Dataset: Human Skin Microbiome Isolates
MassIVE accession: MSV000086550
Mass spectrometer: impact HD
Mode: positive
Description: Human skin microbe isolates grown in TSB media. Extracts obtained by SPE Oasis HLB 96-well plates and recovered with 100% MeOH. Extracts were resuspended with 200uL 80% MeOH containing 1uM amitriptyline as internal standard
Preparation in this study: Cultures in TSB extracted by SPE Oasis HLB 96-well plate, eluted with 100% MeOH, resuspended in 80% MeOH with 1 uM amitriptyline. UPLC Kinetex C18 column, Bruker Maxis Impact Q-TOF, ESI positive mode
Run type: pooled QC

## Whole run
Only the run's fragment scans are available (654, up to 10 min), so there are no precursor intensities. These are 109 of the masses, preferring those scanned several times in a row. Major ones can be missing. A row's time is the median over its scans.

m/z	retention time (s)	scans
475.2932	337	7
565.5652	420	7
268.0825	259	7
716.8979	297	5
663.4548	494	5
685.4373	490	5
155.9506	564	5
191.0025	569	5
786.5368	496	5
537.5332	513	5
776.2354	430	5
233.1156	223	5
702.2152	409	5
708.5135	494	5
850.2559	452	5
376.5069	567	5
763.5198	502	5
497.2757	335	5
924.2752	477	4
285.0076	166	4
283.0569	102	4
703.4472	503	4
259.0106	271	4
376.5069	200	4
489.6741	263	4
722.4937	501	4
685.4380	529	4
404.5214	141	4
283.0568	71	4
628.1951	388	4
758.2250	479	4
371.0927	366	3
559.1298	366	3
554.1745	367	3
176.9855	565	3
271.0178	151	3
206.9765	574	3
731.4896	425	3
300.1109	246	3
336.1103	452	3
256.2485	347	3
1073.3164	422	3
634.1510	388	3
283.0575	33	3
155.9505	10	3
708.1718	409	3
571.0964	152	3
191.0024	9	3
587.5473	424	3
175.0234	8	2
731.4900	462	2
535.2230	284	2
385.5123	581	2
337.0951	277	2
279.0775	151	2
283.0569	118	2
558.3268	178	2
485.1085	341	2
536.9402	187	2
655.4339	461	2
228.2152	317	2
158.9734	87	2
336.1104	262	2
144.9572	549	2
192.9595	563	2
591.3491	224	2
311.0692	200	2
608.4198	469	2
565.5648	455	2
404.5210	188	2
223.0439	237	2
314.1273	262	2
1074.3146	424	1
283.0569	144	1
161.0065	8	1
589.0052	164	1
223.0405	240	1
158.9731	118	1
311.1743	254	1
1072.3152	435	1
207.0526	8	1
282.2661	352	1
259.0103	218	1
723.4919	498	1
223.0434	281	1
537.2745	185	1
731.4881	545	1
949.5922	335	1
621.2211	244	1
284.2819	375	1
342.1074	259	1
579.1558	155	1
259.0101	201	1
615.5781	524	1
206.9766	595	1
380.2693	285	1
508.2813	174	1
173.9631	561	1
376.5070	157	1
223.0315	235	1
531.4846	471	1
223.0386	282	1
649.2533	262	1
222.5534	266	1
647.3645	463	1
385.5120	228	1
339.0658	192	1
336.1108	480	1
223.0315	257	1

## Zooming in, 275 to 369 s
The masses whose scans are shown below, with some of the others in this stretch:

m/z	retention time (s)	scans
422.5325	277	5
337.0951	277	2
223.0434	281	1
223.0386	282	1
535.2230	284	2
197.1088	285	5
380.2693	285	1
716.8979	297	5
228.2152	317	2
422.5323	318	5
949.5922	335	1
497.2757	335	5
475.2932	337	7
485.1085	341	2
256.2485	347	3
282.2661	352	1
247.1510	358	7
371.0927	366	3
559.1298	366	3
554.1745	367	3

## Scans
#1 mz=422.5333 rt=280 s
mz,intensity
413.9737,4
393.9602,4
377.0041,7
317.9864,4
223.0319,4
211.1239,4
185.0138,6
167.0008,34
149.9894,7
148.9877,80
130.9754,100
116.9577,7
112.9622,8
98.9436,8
Likely inorganic or metal-containing ion.

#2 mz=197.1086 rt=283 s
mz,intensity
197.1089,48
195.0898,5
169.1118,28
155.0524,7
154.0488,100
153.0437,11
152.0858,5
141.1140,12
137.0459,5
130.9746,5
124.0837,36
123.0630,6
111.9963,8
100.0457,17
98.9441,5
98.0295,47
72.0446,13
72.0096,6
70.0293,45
No annotation.

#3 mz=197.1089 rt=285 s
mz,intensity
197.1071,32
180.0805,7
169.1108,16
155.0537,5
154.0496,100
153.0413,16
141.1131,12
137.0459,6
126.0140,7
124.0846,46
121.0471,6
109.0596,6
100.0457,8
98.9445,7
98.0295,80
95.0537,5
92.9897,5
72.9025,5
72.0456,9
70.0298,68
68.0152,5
No annotation.

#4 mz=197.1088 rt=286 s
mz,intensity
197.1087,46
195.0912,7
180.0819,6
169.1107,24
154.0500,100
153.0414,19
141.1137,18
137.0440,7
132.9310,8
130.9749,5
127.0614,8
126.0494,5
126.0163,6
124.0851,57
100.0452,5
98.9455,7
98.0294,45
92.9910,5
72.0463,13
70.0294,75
Not annotated.

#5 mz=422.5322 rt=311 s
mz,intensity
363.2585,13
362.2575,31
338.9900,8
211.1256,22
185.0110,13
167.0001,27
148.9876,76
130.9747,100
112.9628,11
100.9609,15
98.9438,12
Likely inorganic or metal-containing ion.

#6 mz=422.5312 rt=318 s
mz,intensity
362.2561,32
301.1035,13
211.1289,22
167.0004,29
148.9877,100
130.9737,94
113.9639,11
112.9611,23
Likely inorganic or metal-containing ion.

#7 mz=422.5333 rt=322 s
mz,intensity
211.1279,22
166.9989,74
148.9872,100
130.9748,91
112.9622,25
Likely inorganic or metal-containing ion.

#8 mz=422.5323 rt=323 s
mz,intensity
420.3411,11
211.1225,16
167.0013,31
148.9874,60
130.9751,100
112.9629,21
Likely inorganic or metal-containing ion.

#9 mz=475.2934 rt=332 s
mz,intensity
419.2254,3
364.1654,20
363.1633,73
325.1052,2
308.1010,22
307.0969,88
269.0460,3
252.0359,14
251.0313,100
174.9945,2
Tentative composition C26H35N8O+. Another ion of the same compound would help confirm this. Some main peaks are unassigned, so the spectrum may be mixed.

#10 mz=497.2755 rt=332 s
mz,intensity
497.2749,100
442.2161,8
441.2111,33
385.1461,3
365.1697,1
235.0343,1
Tentative composition C26H34N8NaO+. A better scan would help confirm this.
Assigned peaks:
- 441.2111: C22H26N8NaO+ (C4H8 lost)
- 497.2749: C26H34N8NaO+ (precursor)

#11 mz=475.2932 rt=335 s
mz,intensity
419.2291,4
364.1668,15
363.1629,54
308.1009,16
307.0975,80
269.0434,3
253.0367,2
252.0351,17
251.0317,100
Tentative composition C26H35N8O+. Another ion of the same compound would help confirm this. Some main peaks are unassigned, so the spectrum may be mixed.

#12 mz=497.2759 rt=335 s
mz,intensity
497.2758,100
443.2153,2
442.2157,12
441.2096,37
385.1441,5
Tentative composition C26H34N8NaO+. A better scan would help confirm this.

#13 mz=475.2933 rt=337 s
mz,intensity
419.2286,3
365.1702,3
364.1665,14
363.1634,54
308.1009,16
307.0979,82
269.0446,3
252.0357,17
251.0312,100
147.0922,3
Tentative composition C26H35N8O+. Another ion of the same compound would help confirm this. Some main peaks are unassigned, so the spectrum may be mixed.

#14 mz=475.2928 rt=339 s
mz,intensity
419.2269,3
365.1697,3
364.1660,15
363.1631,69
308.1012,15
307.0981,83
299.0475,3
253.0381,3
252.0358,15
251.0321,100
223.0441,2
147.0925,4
Tentative composition C26H35N8O+. Another ion of the same compound would help confirm this. Some main peaks are unassigned, so the spectrum may be mixed.

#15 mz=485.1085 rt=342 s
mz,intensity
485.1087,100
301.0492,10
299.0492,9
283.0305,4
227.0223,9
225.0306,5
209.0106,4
Likely siloxane background ion. A better scan would help confirm this.

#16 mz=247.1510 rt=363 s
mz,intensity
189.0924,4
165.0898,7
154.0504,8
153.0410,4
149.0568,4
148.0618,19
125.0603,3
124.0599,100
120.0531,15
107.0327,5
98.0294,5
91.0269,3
No confident match or formula.

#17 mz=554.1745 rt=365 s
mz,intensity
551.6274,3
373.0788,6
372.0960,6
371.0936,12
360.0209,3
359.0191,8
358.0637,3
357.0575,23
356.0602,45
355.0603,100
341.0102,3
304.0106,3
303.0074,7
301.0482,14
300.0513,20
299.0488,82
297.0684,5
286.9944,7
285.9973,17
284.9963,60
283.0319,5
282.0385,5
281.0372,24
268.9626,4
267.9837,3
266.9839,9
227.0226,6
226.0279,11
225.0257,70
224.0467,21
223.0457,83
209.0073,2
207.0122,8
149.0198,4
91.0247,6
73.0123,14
No confident match or formula.

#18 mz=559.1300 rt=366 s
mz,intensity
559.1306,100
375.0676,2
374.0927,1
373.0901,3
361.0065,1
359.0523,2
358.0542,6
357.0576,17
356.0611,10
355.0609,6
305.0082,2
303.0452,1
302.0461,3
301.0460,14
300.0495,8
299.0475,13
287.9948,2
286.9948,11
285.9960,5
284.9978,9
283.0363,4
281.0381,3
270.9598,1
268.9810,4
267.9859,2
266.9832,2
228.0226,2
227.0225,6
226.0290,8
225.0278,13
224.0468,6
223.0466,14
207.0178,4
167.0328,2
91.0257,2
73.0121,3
Tentative composition C26H25ClN6NaO3S+. A better scan would help confirm this.
Assigned peaks:
- 91.0257: C3H4N2Na+
- 223.0466: C6H9ClN6Na+
- 305.0082: C15H7ClN2NaO2+
- 358.0542: C21H12NO3S+
- 559.1306: C26H25ClN6NaO3S+ (precursor)
Structure candidates for C26H25ClN6O3S [M+Na]+, most likely first:
- 0.08 N#CCCN(C1CCCC1)S(=O)(=O)c1ccc(Nc2ncc3c(n2)-c2ccc(Cl)cc2NC(=O)C3)cc1
- 0.03 [C-]#[N+]CCN(C1CCCC1)S(=O)(=O)c1ccc(Nc2ncc3c(n2)-c2ccc(Cl)cc2NC(=O)C3)cc1
- 0.89 not listed

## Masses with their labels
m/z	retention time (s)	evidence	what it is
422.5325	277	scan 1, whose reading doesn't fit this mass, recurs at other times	no label (perhaps background, or a peak's tail)
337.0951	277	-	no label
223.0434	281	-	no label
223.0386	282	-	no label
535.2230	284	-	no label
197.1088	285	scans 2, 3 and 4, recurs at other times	no label (perhaps background, or a peak's tail)
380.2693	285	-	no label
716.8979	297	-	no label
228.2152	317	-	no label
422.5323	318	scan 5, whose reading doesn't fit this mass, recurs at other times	no label (perhaps background, or a peak's tail)
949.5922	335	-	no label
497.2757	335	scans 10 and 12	tentatively C26H34N8NaO+
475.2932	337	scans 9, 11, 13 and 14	tentatively C26H35N8O+ (the spectrum may be mixed)
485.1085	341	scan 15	probably a siloxane background ion
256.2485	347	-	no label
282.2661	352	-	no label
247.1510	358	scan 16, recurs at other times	no label (perhaps background, or a peak's tail)
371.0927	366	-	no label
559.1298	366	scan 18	tentatively C26H25ClN6NaO3S+
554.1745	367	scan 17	no label